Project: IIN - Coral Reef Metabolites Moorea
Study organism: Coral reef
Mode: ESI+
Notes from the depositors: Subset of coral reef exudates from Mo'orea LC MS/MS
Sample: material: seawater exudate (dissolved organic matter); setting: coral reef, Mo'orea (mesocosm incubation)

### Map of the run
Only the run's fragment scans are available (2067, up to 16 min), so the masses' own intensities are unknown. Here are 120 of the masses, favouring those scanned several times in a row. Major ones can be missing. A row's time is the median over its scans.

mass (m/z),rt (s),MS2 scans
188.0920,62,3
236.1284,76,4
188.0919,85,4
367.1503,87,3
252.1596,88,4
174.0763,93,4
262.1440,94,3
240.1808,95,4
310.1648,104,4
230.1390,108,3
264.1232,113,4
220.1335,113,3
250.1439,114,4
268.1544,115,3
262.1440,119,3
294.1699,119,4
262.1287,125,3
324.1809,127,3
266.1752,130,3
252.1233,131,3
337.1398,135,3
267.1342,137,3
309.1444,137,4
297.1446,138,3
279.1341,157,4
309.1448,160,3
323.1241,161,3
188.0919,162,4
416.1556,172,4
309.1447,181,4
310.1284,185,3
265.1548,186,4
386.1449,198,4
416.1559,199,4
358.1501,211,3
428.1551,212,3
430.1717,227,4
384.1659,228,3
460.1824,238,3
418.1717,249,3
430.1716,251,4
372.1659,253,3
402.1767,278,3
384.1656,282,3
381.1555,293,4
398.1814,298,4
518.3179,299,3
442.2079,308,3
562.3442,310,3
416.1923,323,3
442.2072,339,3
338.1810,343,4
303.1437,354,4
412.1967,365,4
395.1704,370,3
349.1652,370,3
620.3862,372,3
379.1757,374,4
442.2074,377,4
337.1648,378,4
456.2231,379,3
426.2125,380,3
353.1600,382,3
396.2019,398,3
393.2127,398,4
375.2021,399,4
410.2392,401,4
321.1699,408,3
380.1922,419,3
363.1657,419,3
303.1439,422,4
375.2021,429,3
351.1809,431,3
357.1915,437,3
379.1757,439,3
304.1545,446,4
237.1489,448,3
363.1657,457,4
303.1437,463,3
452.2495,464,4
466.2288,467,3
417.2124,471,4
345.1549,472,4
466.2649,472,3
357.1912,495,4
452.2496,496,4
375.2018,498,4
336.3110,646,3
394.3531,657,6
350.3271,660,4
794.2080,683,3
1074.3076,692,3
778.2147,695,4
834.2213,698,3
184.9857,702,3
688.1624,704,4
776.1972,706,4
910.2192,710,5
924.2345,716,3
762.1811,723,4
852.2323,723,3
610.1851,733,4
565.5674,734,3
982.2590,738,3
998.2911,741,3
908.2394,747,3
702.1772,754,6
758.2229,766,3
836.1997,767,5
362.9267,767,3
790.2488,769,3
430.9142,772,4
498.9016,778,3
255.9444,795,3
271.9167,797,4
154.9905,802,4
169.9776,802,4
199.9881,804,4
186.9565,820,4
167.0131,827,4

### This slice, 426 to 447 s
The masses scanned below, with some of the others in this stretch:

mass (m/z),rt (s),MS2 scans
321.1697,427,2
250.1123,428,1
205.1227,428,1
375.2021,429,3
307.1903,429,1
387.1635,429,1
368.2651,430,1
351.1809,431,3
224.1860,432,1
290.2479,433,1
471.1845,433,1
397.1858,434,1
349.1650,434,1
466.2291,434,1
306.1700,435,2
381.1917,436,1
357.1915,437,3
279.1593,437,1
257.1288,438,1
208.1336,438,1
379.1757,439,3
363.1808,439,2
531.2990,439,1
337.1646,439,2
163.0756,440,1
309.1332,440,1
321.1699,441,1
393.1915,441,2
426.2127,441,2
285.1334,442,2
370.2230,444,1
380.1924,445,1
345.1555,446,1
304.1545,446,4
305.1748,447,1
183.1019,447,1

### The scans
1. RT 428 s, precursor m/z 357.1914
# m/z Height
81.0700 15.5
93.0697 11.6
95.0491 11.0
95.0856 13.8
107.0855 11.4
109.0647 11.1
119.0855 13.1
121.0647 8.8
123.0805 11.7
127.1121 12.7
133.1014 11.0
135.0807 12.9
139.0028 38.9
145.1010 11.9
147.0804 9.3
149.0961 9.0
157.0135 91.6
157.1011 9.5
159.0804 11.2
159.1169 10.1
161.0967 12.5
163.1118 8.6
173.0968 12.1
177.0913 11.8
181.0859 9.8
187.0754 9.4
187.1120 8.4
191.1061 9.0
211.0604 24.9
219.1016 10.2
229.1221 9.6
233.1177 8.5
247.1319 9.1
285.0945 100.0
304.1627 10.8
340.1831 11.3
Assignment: Low-mass fragments fit 163.1118 C11H15O+, 159.1169 C12H15+, 157.1011 C12H13+, 157.0135 C6H5O5+, 149.0961 C10H13O+, 145.1010 C11H13+, 135.0807 C9H11O+, 133.1014 C10H13+, 127.1121 C8H15O+, 123.0805 C8H11O+, 121.0647 C8H9O+, 119.0855 C9H11+, 109.0647 C7H9O+, 107.0855 C8H11+, 95.0856 C7H11+, 95.0491 C6H7O+, 93.0697 C7H9+, 81.0700 C6H9+.

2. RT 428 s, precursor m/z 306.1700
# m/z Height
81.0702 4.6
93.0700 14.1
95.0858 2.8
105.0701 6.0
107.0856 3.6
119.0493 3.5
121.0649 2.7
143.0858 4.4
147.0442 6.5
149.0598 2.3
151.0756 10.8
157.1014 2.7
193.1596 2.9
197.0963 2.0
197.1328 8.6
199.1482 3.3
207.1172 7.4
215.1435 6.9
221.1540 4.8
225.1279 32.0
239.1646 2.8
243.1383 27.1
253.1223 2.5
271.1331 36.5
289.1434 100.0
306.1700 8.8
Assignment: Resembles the [M+NH4]+ spectrum of 11a-Hydroxy-4,4,9-trimethyl-9-vinyl-1,2,3,4,9,10,11,11a-octahydrodibenzo[c,e]oxepine-5,7-dione (C=CC1(C)C=C2C(=O)OC(=O)C3=C(CCCC3(C)C)C2(O)CC1, m/z 334.2013); the precursor differs by -C2H4. That gives C17H20O4 ([M+NH4]+). The formula is firmer than the structure.
Annotated peaks:
- 93.0700 C7H9+
- 105.0701 C8H9+
- 107.0856 C8H11+ (loss of C9H13NO4)
- 143.0858 C11H11+ (loss of C6H13NO4)
- 157.1014 C12H13+ (loss of C5H11NO4)
- 197.0963 C14H13O+
- 197.1328 C15H17+ (loss of C2H7NO4)
- 207.1172 C16H15+
- 225.1279 C16H17O+
- 243.1383 C16H19O2+ (loss of CH5NO2)
- 253.1223 C17H17O2+ (loss of 2 H2O + NH3)
- 271.1331 C17H19O3+ (loss of H2O + NH3)
- 289.1434 C17H21O4+ (loss of NH3)
- 306.1700 C17H24NO4+ precursor

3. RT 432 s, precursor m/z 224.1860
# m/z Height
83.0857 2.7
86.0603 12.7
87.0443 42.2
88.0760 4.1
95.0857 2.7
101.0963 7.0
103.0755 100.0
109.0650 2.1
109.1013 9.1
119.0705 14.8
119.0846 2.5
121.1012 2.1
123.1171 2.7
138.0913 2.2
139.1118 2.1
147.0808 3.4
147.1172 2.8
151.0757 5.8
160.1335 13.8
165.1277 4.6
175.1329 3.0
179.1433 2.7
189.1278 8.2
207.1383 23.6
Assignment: Ion formula probably C10H26NO4+.
Annotated peaks:
- 87.0443 C4H7O2+
- 101.0963 C6H13O+
- 103.0755 C5H11O2+
- 109.1013 C8H13+
- 119.0705 C5H11O3+
- 160.1335 C8H18NO2+
Ranked candidates for C10H22O4 [M+NH4]+:
- 1-[2-(2,2-dimethoxyethoxy)ethoxy]butane, CCCCOCCOCC(OC)OC, p=0.19
- other, p=0.81

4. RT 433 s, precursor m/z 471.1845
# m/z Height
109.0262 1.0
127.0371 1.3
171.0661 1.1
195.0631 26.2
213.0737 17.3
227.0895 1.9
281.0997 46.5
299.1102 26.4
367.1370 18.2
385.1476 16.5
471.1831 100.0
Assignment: Likely CC(O)CC(=O)OC(C)CC(=O)OC(C)CC(=O)OC(C)CC(=O)OC(C)CC(=O)O (C20H32O11, [M+Na]+). Class: Carboxylic acids and derivatives.
Annotated peaks:
- 195.0631 C8H12NaO4+
- 213.0737 C8H14NaO5+
- 227.0895 C9H16NaO5+
- 281.0997 C12H18NaO6+ (loss of C8H14O5)
- 299.1102 C12H20NaO7+ (loss of C8H12O4)
- 367.1370 C16H24NaO8+ (loss of C4H8O3)
- 385.1476 C16H26NaO9+ (loss of C4H6O2)
- 471.1831 C20H32NaO11+ precursor
Ranked candidates for C20H32O11 [M+Na]+:
- CC(O)CC(=O)OC(C)CC(=O)OC(C)CC(=O)OC(C)CC(=O)OC(C)CC(=O)O, p=0.78
- other, p=0.22

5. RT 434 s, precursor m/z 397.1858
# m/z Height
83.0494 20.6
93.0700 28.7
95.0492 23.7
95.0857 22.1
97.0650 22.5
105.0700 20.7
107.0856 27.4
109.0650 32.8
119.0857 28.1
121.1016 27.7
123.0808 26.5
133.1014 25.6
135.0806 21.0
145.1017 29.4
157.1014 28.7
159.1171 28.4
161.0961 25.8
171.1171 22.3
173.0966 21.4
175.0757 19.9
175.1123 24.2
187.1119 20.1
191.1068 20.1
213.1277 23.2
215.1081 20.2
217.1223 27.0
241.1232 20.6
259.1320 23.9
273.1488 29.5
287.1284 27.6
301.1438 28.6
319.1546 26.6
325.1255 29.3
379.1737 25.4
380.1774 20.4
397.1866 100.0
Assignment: Ion formula probably C20H29O8+.
Annotated peaks:
- 83.0494 C5H7O+
- 93.0700 C7H9+
- 95.0492 C6H7O+
- 95.0857 C7H11+
- 97.0650 C6H9O+
- 105.0700 C8H9+
- 107.0856 C8H11+
- 109.0650 C7H9O+
- 119.0857 C9H11+
- 121.1016 C9H13+
- 123.0808 C8H11O+
- 133.1014 C10H13+
- 135.0806 C9H11O+
- 145.1017 C11H13+
- 157.1014 C12H13+
- 159.1171 C12H15+
- 161.0961 C11H13O+
- 171.1171 C13H15+
- 173.0966 C12H13O+
- 175.0757 C11H11O2+
- 175.1123 C12H15O+
- 187.1119 C13H15O+
- 191.1068 C12H15O2+
- 213.1277 C15H17O+ (loss of C5H12O7)
- 217.1223 C14H17O2+ (loss of C6H12O6)
- 273.1488 C17H21O3+ (loss of C3H8O5)
- 287.1284 C17H19O4+
- 301.1438 C18H21O4+
- 319.1546 C18H23O5+ (loss of C2H6O3)
- 397.1866 C20H29O8+ precursor

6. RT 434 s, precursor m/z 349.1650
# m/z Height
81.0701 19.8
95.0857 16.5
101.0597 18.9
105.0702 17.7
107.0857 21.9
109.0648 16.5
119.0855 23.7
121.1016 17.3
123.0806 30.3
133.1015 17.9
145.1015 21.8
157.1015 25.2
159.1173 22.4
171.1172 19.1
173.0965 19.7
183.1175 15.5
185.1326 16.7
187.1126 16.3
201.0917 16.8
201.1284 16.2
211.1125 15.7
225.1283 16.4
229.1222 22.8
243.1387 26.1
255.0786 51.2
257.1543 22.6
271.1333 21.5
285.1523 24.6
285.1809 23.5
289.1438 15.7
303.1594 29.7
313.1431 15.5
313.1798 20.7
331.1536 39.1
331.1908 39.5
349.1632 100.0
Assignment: Composition C19H25O6+; not identified further.
Annotated peaks:
- 81.0701 C6H9+
- 95.0857 C7H11+
- 101.0597 C5H9O2+
- 105.0702 C8H9+
- 107.0857 C8H11+
- 109.0648 C7H9O+
- 119.0855 C9H11+
- 121.1016 C9H13+
- 123.0806 C8H11O+
- 133.1015 C10H13+
- 145.1015 C11H13+
- 157.1015 C12H13+ (loss of C7H12O6)
- 159.1173 C12H15+ (loss of C7H10O6)
- 171.1172 C13H15+ (loss of C6H10O6)
- 173.0965 C12H13O+ (loss of C7H12O5)
- 183.1175 C14H15+ (loss of C5H10O6)
- 185.1326 C14H17+ (loss of C5H8O6)
- 187.1126 C13H15O+ (loss of C6H10O5)
- 201.0917 C13H13O2+ (loss of C6H12O4)
- 201.1284 C14H17O+ (loss of C5H8O5)
- 211.1125 C15H15O+ (loss of C4H10O5)
- 225.1283 C16H17O+ (loss of C3H8O5)
- 229.1222 C15H17O2+ (loss of C4H8O4)
- 243.1387 C16H19O2+ (loss of C3H6O4)
- 257.1543 C17H21O2+ (loss of C2H4O4)
- 271.1333 C17H19O3+ (loss of C2H6O3)
- 289.1438 C17H21O4+ (loss of C2H4O2)
- 303.1594 C18H23O4+ (loss of CH2O2)
- 313.1431 C19H21O4+ (loss of 2 H2O)
- 331.1536 C19H23O5+ (loss of H2O)
- 349.1632 C19H25O6+ precursor

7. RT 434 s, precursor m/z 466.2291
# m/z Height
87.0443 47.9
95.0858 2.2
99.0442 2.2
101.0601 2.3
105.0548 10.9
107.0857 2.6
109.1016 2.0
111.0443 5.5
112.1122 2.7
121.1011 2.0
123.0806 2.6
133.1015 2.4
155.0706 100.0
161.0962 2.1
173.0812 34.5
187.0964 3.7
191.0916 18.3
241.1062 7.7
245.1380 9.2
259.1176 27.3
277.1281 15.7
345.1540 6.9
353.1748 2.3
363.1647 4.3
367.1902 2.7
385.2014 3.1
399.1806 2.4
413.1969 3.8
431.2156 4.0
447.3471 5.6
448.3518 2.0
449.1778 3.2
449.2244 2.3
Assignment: Comes out with scan 4, and the two masses fit one molecule, C20H32O11, as [M+Na]+ there and [M+NH4]+ here. Likely CC(O)CC(=O)OC(C)CC(=O)OC(C)CC(=O)OC(C)CC(=O)OC(C)CC(=O)O (C20H32O11, [M+NH4]+). Class: Carboxylic acids and derivatives.
Annotated peaks:
- 87.0443 C4H7O2+
- 105.0548 C4H9O3+
- 111.0443 C6H7O2+
- 155.0706 C8H11O3+
- 173.0812 C8H13O4+
- 191.0916 C8H15O5+
- 245.1380 C12H21O5+
- 259.1176 C12H19O6+
- 277.1281 C12H21O7+ (loss of C8H15NO4)
- 345.1540 C16H25O8+ (loss of C4H11NO3)
- 363.1647 C16H27O9+ (loss of C4H9NO2)
Ranked candidates for C20H32O11 [M+NH4]+:
- CC(O)CC(=O)OC(C)CC(=O)OC(C)CC(=O)OC(C)CC(=O)OC(C)CC(=O)O, p=0.72
- other, p=0.28

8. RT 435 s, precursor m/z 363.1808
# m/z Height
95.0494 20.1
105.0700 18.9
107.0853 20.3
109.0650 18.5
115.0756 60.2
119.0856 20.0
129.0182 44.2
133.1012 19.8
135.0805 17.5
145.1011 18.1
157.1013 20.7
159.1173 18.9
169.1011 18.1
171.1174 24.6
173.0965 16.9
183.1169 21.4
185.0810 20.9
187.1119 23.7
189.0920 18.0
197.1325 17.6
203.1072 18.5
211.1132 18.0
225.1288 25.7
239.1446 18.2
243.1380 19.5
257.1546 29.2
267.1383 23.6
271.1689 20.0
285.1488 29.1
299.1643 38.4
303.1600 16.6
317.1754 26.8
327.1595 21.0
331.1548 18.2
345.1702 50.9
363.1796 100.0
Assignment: Composition C20H27O6+; not identified further.
Annotated peaks:
- 95.0494 C6H7O+
- 105.0700 C8H9+
- 107.0853 C8H11+
- 109.0650 C7H9O+
- 115.0756 C6H11O2+
- 119.0856 C9H11+
- 129.0182 C5H5O4+
- 133.1012 C10H13+
- 135.0805 C9H11O+
- 145.1011 C11H13+
- 157.1013 C12H13+
- 159.1173 C12H15+
- 169.1011 C13H13+ (loss of C7H14O6)
- 171.1174 C13H15+ (loss of C7H12O6)
- 173.0965 C12H13O+ (loss of C8H14O5)
- 183.1169 C14H15+ (loss of C6H12O6)
- 185.0810 C9H13O4+ (loss of C11H14O2)
- 187.1119 C13H15O+ (loss of C7H12O5)
- 189.0920 C12H13O2+ (loss of C8H14O4)
- 197.1325 C15H17+ (loss of C5H10O6)
- 203.1072 C13H15O2+ (loss of C7H12O4)
- 243.1380 C16H19O2+ (loss of C4H8O4)
- 257.1546 C17H21O2+ (loss of C3H6O4)
- 267.1383 C18H19O2+
- 271.1689 C18H23O2+ (loss of C2H4O4)
- 285.1488 C18H21O3+ (loss of C2H6O3)
- 299.1643 C19H23O3+ (loss of CH2O2 + H2O)
- 303.1600 C18H23O4+ (loss of C2H4O2)
- 317.1754 C19H25O4+ (loss of CH2O2)
- 327.1595 C20H23O4+ (loss of 2 H2O)
- 331.1548 C19H23O5+ (loss of CH4O)
- 345.1702 C20H25O5+ (loss of H2O)
- 363.1796 C20H27O6+ precursor

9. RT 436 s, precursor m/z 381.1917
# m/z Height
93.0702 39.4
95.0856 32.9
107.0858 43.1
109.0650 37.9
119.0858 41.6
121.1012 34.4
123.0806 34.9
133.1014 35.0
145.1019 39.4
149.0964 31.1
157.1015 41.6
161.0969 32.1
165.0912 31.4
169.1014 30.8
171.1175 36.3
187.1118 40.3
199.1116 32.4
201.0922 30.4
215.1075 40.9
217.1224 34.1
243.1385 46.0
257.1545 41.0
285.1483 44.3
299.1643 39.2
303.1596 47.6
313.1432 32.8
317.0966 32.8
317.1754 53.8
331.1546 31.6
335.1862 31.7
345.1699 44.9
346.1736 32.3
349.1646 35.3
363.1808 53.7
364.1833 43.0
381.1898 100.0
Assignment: C20H29O7+; most likely C20H28O7 as [M+H]+. No structure assigned.
Annotated peaks:
- 93.0702 C7H9+
- 95.0856 C7H11+
- 107.0858 C8H11+
- 109.0650 C7H9O+
- 119.0858 C9H11+
- 121.1012 C9H13+
- 123.0806 C8H11O+
- 133.1014 C10H13+
- 145.1019 C11H13+
- 149.0964 C10H13O+
- 157.1015 C12H13+
- 161.0969 C11H13O+
- 165.0912 C10H13O2+
- 169.1014 C13H13+
- 171.1175 C13H15+
- 187.1118 C13H15O+ (loss of C7H14O6)
- 199.1116 C14H15O+ (loss of C6H14O6)
- 201.0922 C13H13O2+ (loss of C7H16O5)
- 215.1075 C14H15O2+ (loss of C6H14O5)
- 217.1224 C14H17O2+ (loss of C6H12O5)
- 243.1385 C16H19O2+ (loss of C4H10O5)
- 257.1545 C17H21O2+ (loss of C3H8O5)
- 285.1483 C18H21O3+
- 299.1643 C19H23O3+
- 303.1596 C18H23O4+ (loss of C2H6O3)
- 313.1432 C19H21O4+
- 317.1754 C19H25O4+ (loss of CH2O2 + H2O)
- 331.1546 C19H23O5+
- 335.1862 C19H27O5+ (loss of CH2O2)
- 345.1699 C20H25O5+ (loss of 2 H2O)
- 349.1646 C19H25O6+ (loss of CH4O)
- 363.1808 C20H27O6+ (loss of H2O)
- 381.1898 C20H29O7+ precursor

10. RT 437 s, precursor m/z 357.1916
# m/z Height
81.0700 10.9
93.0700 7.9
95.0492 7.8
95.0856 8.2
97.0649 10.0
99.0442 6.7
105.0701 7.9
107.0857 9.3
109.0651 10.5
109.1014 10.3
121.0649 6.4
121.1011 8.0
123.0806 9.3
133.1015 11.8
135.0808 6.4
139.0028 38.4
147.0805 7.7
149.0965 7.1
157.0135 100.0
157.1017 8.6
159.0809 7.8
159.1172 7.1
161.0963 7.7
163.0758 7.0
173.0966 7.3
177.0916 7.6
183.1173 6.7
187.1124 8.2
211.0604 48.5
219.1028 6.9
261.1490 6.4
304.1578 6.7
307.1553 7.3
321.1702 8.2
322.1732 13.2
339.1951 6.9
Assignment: Ion formula probably C18H29O7+. May be an in-source fragment.
Annotated peaks:
- 81.0700 C6H9+
- 93.0700 C7H9+
- 95.0492 C6H7O+
- 95.0856 C7H11+
- 97.0649 C6H9O+
- 99.0442 C5H7O2+
- 105.0701 C8H9+
- 107.0857 C8H11+
- 109.0651 C7H9O+
- 109.1014 C8H13+
- 121.0649 C8H9O+
- 121.1011 C9H13+
- 123.0806 C8H11O+
- 133.1015 C10H13+
- 135.0808 C9H11O+
- 147.0805 C10H11O+
- 149.0965 C10H13O+
- 157.0135 C6H5O5+
- 157.1017 C12H13+
- 159.0809 C11H11O+
- 159.1172 C12H15+ (loss of C6H14O7)
- 161.0963 C11H13O+ (loss of C7H16O6)
- 163.0758 C10H11O2+ (loss of C8H18O5)
- 173.0966 C12H13O+
- 177.0916 C11H13O2+ (loss of C7H16O5)
- 183.1173 C14H15+
- 187.1124 C13H15O+
- 211.0604 C10H11O5+ (loss of C8H18O2)
- 261.1490 C16H21O3+
- 307.1553 C17H23O5+
- 321.1702 C18H25O5+ (loss of 2 H2O)

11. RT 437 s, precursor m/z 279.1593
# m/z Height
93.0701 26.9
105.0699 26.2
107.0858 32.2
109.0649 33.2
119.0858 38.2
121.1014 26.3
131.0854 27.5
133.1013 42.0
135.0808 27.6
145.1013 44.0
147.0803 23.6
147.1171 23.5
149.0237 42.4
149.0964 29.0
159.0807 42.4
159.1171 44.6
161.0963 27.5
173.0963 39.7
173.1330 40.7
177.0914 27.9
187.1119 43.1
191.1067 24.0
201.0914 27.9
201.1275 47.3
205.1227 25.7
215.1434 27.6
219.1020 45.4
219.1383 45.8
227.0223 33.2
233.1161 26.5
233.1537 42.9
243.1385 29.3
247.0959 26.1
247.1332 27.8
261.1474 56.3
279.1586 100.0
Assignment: Composition C16H23O4+; not identified further.
Annotated peaks:
- 93.0701 C7H9+ (loss of C9H14O4)
- 105.0699 C8H9+ (loss of C8H14O4)
- 107.0858 C8H11+ (loss of C8H12O4)
- 109.0649 C7H9O+ (loss of C9H14O3)
- 119.0858 C9H11+ (loss of C7H12O4)
- 121.1014 C9H13+ (loss of C7H10O4)
- 131.0854 C10H11+ (loss of C6H12O4)
- 133.1013 C10H13+ (loss of C6H10O4)
- 135.0808 C9H11O+ (loss of C7H12O3)
- 145.1013 C11H13+ (loss of C5H10O4)
- 147.0803 C10H11O+ (loss of C6H12O3)
- 147.1171 C11H15+ (loss of C5H8O4)
- 149.0237 C8H5O3+ (loss of C8H18O)
- 149.0964 C10H13O+ (loss of C6H10O3)
- 159.0807 C11H11O+ (loss of C5H12O3)
- 159.1171 C12H15+ (loss of C4H8O4)
- 161.0963 C11H13O+ (loss of C5H10O3)
- 173.0963 C12H13O+ (loss of C4H10O3)
- 173.1330 C13H17+ (loss of C3H6O4)
- 177.0914 C11H13O2+ (loss of C5H10O2)
- 187.1119 C13H15O+ (loss of C3H8O3)
- 191.1067 C12H15O2+ (loss of C4H8O2)
- 201.0914 C13H13O2+
- 201.1275 C14H17O+ (loss of C2H6O3)
- 205.1227 C13H17O2+ (loss of C3H6O2)
- 215.1434 C15H19O+ (loss of CH2O2 + H2O)
- 219.1020 C13H15O3+ (loss of C3H8O)
- 219.1383 C14H19O2+ (loss of C2H4O2)
- 233.1537 C15H21O2+ (loss of CH2O2)
- 243.1385 C16H19O2+ (loss of 2 H2O)
- 247.1332 C15H19O3+ (loss of CH4O)
- 279.1586 C16H23O4+ precursor

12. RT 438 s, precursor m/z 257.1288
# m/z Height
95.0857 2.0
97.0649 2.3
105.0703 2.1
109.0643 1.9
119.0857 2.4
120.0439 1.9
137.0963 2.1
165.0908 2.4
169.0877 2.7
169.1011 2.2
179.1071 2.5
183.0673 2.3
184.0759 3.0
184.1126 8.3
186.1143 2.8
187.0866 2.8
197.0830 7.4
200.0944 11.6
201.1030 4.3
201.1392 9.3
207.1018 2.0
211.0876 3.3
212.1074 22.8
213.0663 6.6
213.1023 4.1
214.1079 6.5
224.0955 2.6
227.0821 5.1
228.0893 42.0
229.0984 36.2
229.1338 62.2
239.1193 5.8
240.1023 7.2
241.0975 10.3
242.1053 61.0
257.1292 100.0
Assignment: Composition C15H17N2O2+; not identified further.
Annotated peaks:
- 179.1071 C11H15O2+ (loss of C4H2N2)
- 184.0759 C12H10NO+ (loss of C3H7NO)
- 184.1126 C13H14N+ (loss of C2H3NO2)
- 187.0866 C11H11N2O+ (loss of C4H6O)
- 197.0830 C13H11NO+•
- 200.0944 C12H12N2O+•
- 201.1030 C12H13N2O+ (loss of C3H4O)
- 201.1392 C13H17N2+ (loss of C2O2)
- 211.0876 C13H11N2O+ (loss of C2H6O)
- 212.1074 C14H14NO+ (loss of CH3NO)
- 213.0663 C12H9N2O2+ (loss of C3H8)
- 213.1023 C13H13N2O+ (loss of C2H4O)
- 227.0821 C13H11N2O2+ (loss of C2H6)
- 228.0893 C13H12N2O2+•
- 229.0984 C13H13N2O2+ (loss of C2H4)
- 229.1338 C14H17N2O+ (loss of CO)
- 240.1023 C15H14NO2+ (loss of NH3)
- 241.0975 C14H13N2O2+ (loss of CH4)
- 242.1053 C14H14N2O2+•
- 257.1292 C15H17N2O2+ precursor

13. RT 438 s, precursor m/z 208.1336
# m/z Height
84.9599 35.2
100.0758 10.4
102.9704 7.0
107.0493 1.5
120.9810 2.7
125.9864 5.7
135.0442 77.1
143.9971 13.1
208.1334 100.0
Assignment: Composition C12H18NO2+; not identified further. Class: Benzene and substituted derivatives.
Annotated peaks:
- 100.0758 C5H10NO+ (loss of C7H8O)
- 135.0442 C8H7O2+ (loss of C4H11N)
- 208.1334 C12H18NO2+ precursor

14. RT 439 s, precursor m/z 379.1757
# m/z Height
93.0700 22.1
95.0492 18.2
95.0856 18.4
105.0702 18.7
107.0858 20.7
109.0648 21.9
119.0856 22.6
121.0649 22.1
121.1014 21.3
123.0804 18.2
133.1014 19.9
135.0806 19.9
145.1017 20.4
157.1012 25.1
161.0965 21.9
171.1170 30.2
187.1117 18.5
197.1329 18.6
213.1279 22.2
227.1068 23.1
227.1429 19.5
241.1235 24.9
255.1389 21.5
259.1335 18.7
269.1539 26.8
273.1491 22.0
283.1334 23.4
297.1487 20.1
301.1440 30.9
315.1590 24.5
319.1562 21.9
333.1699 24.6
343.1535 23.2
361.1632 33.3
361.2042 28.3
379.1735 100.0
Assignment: C20H27O7+; most likely C20H26O7 as [M+H]+. No structure assigned.
Annotated peaks:
- 93.0700 C7H9+
- 95.0492 C6H7O+
- 95.0856 C7H11+
- 105.0702 C8H9+
- 107.0858 C8H11+
- 109.0648 C7H9O+
- 119.0856 C9H11+
- 121.0649 C8H9O+
- 121.1014 C9H13+
- 123.0804 C8H11O+
- 133.1014 C10H13+
- 135.0806 C9H11O+
- 145.1017 C11H13+
- 157.1012 C12H13+
- 161.0965 C11H13O+
- 171.1170 C13H15+
- 187.1117 C13H15O+ (loss of C7H12O6)
- 197.1329 C15H17+ (loss of C5H10O7)
- 213.1279 C15H17O+ (loss of C5H10O6)
- 227.1068 C15H15O2+ (loss of C5H12O5)
- 227.1429 C16H19O+ (loss of C4H8O6)
- 241.1235 C16H17O2+ (loss of C4H10O5)
- 255.1389 C17H19O2+ (loss of C3H8O5)
- 259.1335 C16H19O3+ (loss of C4H8O4)
- 269.1539 C18H21O2+ (loss of C2H6O5)
- 273.1491 C17H21O3+ (loss of C3H6O4)
- 283.1334 C18H19O3+
- 297.1487 C19H21O3+
- 301.1440 C18H21O4+ (loss of C2H6O3)
- 315.1590 C19H23O4+ (loss of CH2O2 + H2O)
- 333.1699 C19H25O5+ (loss of CH2O2)
- 343.1535 C20H23O5+ (loss of 2 H2O)
- 379.1735 C20H27O7+ precursor

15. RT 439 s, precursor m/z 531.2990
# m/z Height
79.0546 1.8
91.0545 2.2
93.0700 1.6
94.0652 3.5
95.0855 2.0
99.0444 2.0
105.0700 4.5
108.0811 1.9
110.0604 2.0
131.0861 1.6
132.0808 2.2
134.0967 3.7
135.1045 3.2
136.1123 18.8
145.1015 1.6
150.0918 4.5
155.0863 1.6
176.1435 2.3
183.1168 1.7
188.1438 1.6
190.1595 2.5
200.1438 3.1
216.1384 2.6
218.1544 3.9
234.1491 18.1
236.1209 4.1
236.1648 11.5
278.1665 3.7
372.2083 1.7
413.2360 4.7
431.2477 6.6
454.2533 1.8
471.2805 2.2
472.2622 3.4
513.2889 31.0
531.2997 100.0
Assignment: Precursor loses H2O to 513.2889. Low-mass fragments fit 150.0918 C9H12NO+, 145.1015 C11H13+, 136.1123 C9H14N+, 134.0967 C9H12N+, 132.0808 C9H10N+, 131.0861 C10H11+, 110.0604 C6H8NO+, 108.0811 C7H10N+, 105.0700 C8H9+, 99.0444 C5H7O2+, 95.0855 C7H11+, 94.0652 C6H8N+, 93.0700 C7H9+, 91.0545 C7H7+, 79.0546 C6H7+. Tentative formulas, best first: C30H44ClN2O4+ 0.21.

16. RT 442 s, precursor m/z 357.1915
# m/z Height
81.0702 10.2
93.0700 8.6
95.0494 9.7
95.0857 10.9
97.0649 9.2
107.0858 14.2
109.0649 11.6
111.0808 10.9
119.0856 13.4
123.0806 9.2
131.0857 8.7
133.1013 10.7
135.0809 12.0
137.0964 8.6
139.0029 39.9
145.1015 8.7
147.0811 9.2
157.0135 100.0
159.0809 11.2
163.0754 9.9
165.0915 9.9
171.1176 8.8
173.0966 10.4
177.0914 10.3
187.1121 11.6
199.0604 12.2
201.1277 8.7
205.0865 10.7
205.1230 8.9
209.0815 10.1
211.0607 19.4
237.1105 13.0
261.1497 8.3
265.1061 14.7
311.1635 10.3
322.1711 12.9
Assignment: Tentative formulas, best first: C18H29O7+ 0.59. If right, neutral C18H28O7, [M+H]+. Under C18H29O7+: fragments: 261.1497 C16H21O3+, 211.0607 C10H11O5+, 209.0815 C11H13O4+, 205.1230 C13H17O2+, 199.0604 C9H11O5+, 187.1121 C13H15O+, 177.0914 C11H13O2+, 173.0966 C12H13O+, 171.1176 C13H15+, 165.0915 C10H13O2+, 163.0754 C10H11O2+, 159.0809 C11H11O+, 157.0135 C6H5O5+, 147.0811 C10H11O+, 145.1015 C11H13+, 137.0964 C9H13O+, 135.0809 C9H11O+, 133.1013 C10H13+, 131.0857 C10H11+, 123.0806 C8H11O+, 119.0856 C9H11+, 111.0808 C7H11O+, 109.0649 C7H9O+, 107.0858 C8H11+, 97.0649 C6H9O+, 95.0857 C7H11+, 95.0494 C6H7O+, 93.0700 C7H9+, 81.0702 C6H9+.

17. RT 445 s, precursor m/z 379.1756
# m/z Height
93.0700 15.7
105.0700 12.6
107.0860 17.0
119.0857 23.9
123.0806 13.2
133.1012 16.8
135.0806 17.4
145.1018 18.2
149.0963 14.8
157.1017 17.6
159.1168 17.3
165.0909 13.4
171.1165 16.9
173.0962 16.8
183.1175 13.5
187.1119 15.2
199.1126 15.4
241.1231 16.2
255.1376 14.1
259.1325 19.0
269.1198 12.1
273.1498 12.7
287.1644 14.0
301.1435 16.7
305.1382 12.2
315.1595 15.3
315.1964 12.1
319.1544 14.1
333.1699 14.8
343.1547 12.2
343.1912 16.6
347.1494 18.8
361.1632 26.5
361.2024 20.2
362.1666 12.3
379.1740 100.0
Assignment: C20H27O7+; most likely C20H26O7 as [M+H]+. No structure assigned.
Annotated peaks:
- 93.0700 C7H9+
- 105.0700 C8H9+
- 107.0860 C8H11+
- 119.0857 C9H11+
- 123.0806 C8H11O+
- 133.1012 C10H13+
- 135.0806 C9H11O+
- 145.1018 C11H13+
- 149.0963 C10H13O+
- 157.1017 C12H13+
- 159.1168 C12H15+
- 165.0909 C10H13O2+
- 171.1165 C13H15+
- 173.0962 C12H13O+
- 183.1175 C14H15+ (loss of C6H12O7)
- 187.1119 C13H15O+ (loss of C7H12O6)
- 199.1126 C14H15O+ (loss of C6H12O6)
- 241.1231 C16H17O2+ (loss of C4H10O5)
- 255.1376 C17H19O2+ (loss of C3H8O5)
- 259.1325 C16H19O3+ (loss of C4H8O4)
- 273.1498 C17H21O3+ (loss of C3H6O4)
- 287.1644 C18H23O3+ (loss of C2H4O4)
- 301.1435 C18H21O4+ (loss of C2H6O3)
- 305.1382 C17H21O5+ (loss of C3H6O2)
- 315.1595 C19H23O4+ (loss of CH2O2 + H2O)
- 319.1544 C18H23O5+ (loss of C2H4O2)
- 333.1699 C19H25O5+ (loss of CH2O2)
- 343.1547 C20H23O5+ (loss of 2 H2O)
- 347.1494 C19H23O6+ (loss of CH4O)
- 379.1740 C20H27O7+ precursor

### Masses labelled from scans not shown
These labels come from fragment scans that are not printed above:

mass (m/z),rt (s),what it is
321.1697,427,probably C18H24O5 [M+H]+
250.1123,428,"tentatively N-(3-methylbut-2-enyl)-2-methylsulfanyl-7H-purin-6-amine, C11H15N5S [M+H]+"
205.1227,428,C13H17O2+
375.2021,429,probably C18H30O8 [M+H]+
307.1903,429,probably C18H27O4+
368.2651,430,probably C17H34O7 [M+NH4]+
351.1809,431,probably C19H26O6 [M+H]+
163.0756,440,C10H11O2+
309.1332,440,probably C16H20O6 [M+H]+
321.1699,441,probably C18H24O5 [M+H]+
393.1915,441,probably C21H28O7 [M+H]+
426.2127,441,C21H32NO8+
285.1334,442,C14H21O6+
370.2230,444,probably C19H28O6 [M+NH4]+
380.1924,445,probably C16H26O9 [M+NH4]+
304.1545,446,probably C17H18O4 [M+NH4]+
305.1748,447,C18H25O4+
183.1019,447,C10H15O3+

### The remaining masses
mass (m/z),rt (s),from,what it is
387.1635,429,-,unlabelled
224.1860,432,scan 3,tentatively C10H26NO4+
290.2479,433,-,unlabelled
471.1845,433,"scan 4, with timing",probably [M+Na]+ of the molecule that gives 466.2291 (C20H32O11)
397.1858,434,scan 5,tentatively C20H29O8+
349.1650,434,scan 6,C19H25O6+
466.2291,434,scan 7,"likely CC(O)CC(=O)OC(C)CC(=O)OC(C)CC(=O)OC(C)CC(=O)OC(C)CC(=O)O, C20H32O11 [M+NH4]+"
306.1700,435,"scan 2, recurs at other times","probably C17H20O4 [M+NH4]+ (perhaps background, or a peak's tail)"
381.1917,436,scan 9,probably C20H28O7 [M+H]+
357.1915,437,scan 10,tentatively C18H29O7+
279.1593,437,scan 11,C16H23O4+
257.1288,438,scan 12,C15H17N2O2+
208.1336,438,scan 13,C12H18NO2+
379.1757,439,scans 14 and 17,probably C20H26O7 [M+H]+
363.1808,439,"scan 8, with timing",probably [M+H-H2O]+ of the molecule that gives 381.1917 (C20H28O7)
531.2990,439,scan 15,unlabelled
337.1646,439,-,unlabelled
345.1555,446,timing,probably [M+H-H2O]+ of the molecule that gives 380.1924 (C16H26O9)

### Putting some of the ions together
- At 434 s, 2 masses probably come from one molecule, likely CC(O)CC(=O)OC(C)CC(=O)OC(C)CC(=O)OC(C)CC(=O)OC(C)CC(=O)O (C20H32O11): 466.2291 [M+NH4]+ and 471.1845 [M+Na]+.
- At 436 s, 2 masses probably come from one molecule, C20H28O7: 381.1917 [M+H]+ and 363.1808 [M+H-H2O]+.
- At 445 s, 2 masses probably come from one molecule, C16H26O9: 380.1924 [M+NH4]+ and 345.1555 [M+H-H2O]+.